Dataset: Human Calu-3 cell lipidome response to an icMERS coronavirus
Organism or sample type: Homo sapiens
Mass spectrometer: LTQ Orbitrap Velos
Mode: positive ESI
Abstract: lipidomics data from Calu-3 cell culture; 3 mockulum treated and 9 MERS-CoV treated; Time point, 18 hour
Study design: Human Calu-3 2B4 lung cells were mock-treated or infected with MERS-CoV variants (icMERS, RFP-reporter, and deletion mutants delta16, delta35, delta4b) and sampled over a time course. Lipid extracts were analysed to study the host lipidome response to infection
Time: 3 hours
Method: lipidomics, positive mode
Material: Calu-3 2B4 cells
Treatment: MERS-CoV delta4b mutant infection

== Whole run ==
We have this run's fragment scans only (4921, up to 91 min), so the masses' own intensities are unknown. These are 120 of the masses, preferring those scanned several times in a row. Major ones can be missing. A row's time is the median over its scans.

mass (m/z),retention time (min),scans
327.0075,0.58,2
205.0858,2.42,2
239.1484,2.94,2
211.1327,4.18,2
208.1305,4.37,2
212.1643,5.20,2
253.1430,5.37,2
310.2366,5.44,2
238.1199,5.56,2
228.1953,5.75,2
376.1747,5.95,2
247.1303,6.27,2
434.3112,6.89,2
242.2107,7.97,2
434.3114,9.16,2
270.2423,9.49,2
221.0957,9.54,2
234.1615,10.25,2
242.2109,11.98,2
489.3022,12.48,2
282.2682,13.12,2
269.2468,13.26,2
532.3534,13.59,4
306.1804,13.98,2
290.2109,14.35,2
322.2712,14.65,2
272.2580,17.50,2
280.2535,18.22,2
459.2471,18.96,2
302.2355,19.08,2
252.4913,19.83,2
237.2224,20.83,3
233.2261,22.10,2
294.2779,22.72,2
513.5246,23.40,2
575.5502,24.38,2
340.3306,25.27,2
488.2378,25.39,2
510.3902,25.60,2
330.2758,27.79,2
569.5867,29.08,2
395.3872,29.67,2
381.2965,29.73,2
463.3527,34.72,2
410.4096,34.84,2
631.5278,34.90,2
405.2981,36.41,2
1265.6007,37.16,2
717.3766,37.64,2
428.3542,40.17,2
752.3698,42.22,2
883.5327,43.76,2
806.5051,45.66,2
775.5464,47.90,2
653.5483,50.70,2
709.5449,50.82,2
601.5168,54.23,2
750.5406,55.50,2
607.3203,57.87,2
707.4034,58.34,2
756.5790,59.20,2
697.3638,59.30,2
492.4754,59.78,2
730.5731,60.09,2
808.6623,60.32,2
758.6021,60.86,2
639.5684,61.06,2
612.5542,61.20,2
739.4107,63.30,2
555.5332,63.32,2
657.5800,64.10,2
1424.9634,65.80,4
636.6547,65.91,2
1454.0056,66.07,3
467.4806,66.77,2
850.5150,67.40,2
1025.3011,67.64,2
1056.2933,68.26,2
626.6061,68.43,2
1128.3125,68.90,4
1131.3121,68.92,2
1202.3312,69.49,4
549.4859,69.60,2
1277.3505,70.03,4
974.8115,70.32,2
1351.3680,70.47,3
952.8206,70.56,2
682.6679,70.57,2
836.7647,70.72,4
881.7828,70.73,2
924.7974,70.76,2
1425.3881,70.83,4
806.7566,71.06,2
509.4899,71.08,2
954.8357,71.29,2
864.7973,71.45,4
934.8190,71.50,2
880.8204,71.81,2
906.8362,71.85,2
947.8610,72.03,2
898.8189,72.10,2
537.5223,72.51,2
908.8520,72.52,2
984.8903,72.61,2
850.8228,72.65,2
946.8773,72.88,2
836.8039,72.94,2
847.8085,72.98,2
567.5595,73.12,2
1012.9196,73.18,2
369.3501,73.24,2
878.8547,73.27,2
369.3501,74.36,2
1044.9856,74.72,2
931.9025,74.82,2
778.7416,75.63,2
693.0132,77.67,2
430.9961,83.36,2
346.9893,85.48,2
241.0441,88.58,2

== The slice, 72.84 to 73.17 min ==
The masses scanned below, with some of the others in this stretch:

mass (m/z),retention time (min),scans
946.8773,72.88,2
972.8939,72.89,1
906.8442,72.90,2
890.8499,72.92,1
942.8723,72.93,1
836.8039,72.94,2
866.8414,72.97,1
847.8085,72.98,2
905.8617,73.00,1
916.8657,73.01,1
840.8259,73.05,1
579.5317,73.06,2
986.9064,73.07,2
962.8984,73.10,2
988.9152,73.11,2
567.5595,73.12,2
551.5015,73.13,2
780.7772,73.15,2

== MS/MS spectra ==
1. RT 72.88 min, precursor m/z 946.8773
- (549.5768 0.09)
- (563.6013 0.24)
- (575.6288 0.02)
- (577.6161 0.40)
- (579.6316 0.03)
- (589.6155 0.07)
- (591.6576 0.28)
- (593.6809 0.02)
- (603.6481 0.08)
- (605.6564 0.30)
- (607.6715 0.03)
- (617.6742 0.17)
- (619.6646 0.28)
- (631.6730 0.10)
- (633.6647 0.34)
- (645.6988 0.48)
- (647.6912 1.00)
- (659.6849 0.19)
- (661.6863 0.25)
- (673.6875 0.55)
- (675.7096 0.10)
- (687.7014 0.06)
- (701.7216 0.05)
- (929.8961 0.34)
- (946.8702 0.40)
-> Composition C60H116NO6+; not identified further. This scan alone may not settle the call.

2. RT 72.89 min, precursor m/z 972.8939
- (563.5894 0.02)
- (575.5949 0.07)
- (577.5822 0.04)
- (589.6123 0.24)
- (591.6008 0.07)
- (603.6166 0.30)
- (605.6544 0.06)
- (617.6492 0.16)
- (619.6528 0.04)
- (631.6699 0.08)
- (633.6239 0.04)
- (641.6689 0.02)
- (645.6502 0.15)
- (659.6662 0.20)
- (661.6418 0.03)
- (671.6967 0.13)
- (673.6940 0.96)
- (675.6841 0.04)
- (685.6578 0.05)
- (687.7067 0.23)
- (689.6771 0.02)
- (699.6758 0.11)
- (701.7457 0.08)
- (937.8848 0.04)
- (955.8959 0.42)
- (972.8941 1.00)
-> Best ion formula, uncertain: C62H118NO6+.

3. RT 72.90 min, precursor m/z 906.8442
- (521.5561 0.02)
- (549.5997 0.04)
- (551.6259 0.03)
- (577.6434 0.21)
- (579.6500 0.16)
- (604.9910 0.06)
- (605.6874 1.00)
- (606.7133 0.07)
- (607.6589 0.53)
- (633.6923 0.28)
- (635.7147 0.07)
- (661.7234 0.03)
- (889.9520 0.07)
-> Composition C57H112NO6+; not identified further. This scan alone may not settle the call.

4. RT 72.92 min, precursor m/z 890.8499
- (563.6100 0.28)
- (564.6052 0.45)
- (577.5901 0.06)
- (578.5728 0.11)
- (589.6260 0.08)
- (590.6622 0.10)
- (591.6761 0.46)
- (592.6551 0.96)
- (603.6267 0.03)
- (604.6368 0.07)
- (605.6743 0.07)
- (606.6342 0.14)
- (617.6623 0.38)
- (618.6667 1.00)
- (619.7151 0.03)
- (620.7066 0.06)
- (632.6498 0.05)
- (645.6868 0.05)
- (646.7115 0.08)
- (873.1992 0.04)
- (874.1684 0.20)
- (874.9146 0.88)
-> Best ion formula, uncertain: C57H112NO5+.

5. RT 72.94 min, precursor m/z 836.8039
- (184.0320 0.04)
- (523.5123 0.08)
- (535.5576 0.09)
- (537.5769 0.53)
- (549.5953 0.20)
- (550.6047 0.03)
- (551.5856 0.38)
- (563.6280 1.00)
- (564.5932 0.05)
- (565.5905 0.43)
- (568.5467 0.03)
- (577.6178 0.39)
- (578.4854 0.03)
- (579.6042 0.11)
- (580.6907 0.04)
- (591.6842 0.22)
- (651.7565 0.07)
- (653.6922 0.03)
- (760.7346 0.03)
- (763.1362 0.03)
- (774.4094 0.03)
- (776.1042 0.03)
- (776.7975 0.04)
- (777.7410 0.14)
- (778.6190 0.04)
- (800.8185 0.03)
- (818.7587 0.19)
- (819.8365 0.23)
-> Best ion formula, uncertain: C53H106NO5+.

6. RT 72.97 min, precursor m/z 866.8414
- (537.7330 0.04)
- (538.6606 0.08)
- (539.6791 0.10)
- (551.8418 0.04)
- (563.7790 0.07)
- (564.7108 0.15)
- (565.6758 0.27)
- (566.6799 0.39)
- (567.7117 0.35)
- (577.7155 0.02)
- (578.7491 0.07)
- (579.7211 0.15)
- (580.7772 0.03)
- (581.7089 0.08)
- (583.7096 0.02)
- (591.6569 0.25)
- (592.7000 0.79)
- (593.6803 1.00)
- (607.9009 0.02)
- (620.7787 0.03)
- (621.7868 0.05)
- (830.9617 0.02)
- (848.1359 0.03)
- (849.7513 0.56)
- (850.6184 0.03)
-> Best ion formula, uncertain: C55H110NO5+. What was isolated is the M+2 isotope of that ion.

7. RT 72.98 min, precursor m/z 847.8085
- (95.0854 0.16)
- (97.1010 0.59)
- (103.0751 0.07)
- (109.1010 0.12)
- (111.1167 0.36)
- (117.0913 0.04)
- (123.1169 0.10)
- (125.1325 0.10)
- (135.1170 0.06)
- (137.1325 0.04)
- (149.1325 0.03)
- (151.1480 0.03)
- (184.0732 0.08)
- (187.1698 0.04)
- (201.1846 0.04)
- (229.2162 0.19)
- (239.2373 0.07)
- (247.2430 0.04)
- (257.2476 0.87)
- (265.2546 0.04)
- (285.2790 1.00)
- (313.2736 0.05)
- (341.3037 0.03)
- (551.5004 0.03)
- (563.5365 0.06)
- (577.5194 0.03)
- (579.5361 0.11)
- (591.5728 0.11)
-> Best ion formula, uncertain: C55H107O5+.
Fragment ions: 95.0854 = C7H11+; 97.1010 = C7H13+; 103.0751 = C5H11O2+; 109.1010 = C8H13+; 111.1167 = C8H15+; 123.1169 = C9H15+; 125.1325 = C9H17+; 135.1170 = C10H15+; 137.1325 = C10H17+; 201.1846 = C12H25O2+; 229.2162 = C14H29O2+; 239.2373 = C16H31O+; 257.2476 = C16H33O2+; 285.2790 = C18H37O2+; 313.2736 = C19H37O3+; 579.5361 = C37H71O4+; 591.5728 = C39H75O3+

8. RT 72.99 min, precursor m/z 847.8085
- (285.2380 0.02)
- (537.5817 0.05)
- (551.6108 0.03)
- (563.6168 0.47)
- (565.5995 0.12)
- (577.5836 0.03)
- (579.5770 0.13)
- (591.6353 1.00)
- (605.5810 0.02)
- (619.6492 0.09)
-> Best ion formula, uncertain: C55H107O5+. This scan alone may not settle the call. Some main peaks are unassigned, so the spectrum may be mixed.

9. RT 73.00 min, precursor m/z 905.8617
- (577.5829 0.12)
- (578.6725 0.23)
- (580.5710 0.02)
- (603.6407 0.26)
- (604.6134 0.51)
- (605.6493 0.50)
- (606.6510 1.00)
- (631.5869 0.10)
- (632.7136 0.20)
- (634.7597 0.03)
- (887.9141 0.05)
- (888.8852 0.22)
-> Best ion formula, uncertain: C57H113N2O5+. This scan alone may not settle the call.

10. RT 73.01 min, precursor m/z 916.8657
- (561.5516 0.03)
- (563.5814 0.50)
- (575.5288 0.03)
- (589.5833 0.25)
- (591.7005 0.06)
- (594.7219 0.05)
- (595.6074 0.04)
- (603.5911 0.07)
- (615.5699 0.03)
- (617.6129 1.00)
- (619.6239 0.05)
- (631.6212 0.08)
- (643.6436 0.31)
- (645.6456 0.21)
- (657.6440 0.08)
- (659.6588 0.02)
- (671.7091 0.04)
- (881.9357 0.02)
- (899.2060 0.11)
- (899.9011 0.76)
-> Best ion formula, uncertain: C59H114NO5+. This scan alone may not settle the call.

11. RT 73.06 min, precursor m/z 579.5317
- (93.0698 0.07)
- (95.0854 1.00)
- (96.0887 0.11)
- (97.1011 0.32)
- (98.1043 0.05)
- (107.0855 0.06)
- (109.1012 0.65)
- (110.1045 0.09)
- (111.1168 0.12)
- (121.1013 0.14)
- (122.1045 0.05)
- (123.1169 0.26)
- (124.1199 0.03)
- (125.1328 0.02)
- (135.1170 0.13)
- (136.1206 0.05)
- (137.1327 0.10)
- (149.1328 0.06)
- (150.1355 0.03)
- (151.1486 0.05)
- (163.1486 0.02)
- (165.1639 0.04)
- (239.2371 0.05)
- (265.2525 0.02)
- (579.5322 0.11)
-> Best ion formula, uncertain: C37H71O4+.
Fragment ions: 93.0698 = C7H9+; 95.0854 = C7H11+; 97.1011 = C7H13+; 107.0855 = C8H11+; 109.1012 = C8H13+; 111.1168 = C8H15+; 121.1013 = C9H13+; 123.1169 = C9H15+; 135.1170 = C10H15+; 137.1327 = C10H17+; 149.1328 = C11H17+; 151.1486 = C11H19+; 239.2371 = C16H31O+; 579.5322 = C37H71O4+ (precursor)

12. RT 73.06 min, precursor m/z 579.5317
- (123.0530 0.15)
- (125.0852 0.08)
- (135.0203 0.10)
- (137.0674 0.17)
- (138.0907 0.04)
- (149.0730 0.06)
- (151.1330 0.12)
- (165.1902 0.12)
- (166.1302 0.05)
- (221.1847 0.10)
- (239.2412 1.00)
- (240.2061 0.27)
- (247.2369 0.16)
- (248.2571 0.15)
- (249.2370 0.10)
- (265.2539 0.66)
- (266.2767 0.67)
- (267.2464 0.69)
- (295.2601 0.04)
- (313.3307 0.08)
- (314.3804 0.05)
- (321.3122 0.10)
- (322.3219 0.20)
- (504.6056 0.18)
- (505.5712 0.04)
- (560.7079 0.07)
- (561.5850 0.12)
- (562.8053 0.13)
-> Composition C37H71O4+; not identified further. This scan alone may not settle the call.

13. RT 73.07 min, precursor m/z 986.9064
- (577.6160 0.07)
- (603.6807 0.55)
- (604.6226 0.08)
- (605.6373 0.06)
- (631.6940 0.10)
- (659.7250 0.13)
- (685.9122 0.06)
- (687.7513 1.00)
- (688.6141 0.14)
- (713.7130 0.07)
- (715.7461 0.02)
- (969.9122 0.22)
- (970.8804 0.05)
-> Best ion formula, uncertain: C63H120NO6+. This scan alone may not settle the call.

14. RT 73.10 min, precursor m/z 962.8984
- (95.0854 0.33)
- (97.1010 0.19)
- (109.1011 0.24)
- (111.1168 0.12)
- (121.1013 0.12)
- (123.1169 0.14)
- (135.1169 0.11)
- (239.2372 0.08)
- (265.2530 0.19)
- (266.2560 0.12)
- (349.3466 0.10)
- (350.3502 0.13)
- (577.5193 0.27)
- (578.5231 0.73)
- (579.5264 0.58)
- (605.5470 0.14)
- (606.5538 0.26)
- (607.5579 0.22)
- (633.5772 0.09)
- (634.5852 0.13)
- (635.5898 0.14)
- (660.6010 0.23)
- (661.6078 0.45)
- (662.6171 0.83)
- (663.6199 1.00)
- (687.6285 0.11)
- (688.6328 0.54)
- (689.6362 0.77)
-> Best ion formula, uncertain: C61H118NO6+. What was isolated is the M+2 isotope of that ion.

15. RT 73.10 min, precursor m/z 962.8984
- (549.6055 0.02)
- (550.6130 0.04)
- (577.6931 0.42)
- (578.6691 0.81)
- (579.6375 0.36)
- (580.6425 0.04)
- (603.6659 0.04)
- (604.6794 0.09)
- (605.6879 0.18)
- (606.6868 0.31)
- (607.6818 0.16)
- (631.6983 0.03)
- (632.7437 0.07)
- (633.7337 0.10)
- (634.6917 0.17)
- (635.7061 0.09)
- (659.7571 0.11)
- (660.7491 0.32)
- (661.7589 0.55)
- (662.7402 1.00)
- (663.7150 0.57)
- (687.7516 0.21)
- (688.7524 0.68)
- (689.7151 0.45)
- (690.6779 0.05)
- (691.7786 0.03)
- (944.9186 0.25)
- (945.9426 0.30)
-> Best ion formula, uncertain: C61H118NO6+. What was isolated is the M+2 isotope of that ion.

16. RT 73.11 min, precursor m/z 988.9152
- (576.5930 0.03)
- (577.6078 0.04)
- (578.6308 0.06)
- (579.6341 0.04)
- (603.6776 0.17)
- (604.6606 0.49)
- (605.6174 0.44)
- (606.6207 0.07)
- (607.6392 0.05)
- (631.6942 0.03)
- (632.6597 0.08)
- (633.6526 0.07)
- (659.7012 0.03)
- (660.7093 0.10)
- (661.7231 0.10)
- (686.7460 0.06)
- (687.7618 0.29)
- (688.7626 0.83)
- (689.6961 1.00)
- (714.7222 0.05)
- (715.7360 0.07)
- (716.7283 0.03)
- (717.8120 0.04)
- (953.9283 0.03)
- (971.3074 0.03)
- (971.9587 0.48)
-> Best ion formula, uncertain: C63H120NO6+. What was isolated is the M+2 isotope of that ion.

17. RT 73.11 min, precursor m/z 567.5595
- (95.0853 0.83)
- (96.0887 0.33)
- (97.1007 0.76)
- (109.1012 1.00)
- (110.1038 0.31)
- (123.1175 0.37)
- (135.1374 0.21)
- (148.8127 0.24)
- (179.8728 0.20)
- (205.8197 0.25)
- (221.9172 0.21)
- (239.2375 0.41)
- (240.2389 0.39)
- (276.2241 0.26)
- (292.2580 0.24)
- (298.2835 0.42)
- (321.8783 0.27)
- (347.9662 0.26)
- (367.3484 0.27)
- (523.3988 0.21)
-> Best ion formula, uncertain: C39H71N2+. This scan alone may not settle the call.

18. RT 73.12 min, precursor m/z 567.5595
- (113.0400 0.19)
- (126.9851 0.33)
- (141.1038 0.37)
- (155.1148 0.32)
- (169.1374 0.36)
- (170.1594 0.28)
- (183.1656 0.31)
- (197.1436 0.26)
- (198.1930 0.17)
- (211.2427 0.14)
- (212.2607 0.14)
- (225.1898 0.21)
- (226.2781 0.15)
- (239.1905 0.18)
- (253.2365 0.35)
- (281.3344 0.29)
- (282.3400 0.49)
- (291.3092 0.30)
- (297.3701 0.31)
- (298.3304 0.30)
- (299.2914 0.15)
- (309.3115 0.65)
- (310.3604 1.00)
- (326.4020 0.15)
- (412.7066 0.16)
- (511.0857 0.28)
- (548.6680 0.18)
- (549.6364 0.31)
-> Best ion formula, uncertain: C39H71N2+. This scan alone may not settle the call.

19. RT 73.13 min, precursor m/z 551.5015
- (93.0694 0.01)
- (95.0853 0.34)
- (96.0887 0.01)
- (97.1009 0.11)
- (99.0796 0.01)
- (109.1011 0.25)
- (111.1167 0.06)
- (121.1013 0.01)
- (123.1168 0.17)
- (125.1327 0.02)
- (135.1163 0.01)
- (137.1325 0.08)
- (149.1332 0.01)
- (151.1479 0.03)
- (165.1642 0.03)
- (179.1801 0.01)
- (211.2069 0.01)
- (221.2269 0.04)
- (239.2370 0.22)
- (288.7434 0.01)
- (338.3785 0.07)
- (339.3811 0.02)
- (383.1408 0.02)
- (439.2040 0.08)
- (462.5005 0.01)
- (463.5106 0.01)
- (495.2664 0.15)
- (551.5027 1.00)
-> Composition C35H67O4+; not identified further. Estimated probability 1.00.
Fragment ions: 95.0853 = C7H11+; 97.1009 = C7H13+; 109.1011 = C8H13+; 111.1167 = C8H15+; 121.1013 = C9H13+; 123.1168 = C9H15+; 125.1327 = C9H17+; 137.1325 = C10H17+; 151.1479 = C11H19+; 165.1642 = C12H21+; 221.2269 = C16H29+; 239.2370 = C16H31O+; 551.5027 = C35H67O4+ (precursor)

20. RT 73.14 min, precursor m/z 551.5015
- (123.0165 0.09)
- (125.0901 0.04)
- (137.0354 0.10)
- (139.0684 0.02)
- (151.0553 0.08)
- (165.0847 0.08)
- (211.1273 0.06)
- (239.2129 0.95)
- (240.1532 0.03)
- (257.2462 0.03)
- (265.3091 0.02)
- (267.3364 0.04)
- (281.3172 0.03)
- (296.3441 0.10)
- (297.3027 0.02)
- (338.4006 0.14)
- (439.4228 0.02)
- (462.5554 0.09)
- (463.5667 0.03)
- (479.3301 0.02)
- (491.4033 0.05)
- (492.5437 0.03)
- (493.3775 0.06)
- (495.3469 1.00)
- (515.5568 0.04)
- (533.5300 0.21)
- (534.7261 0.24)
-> Composition C35H67O4+; not identified further. This scan alone may not settle the call. Some main peaks are unassigned, so the spectrum may be mixed.

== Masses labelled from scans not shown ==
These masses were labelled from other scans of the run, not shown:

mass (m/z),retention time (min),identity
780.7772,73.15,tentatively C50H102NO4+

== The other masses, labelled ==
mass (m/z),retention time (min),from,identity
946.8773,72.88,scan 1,probably C60H116NO6+
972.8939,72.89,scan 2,tentatively C62H118NO6+
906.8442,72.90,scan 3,probably C57H112NO6+
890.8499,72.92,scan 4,tentatively C57H112NO5+
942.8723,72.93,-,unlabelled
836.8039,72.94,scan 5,tentatively C53H106NO5+
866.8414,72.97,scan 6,perhaps an isotope peak of C55H110NO5+
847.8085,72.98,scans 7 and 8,tentatively C55H107O5+
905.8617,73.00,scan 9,tentatively C57H113N2O5+
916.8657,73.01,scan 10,tentatively C59H114NO5+
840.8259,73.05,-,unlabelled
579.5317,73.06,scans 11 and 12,tentatively C37H71O4+
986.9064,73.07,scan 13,tentatively C63H120NO6+
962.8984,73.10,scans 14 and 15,perhaps an isotope peak of C61H118NO6+
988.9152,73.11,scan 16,perhaps an isotope peak of C63H120NO6+
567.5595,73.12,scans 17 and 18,tentatively C39H71N2+
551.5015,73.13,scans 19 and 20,C35H67O4+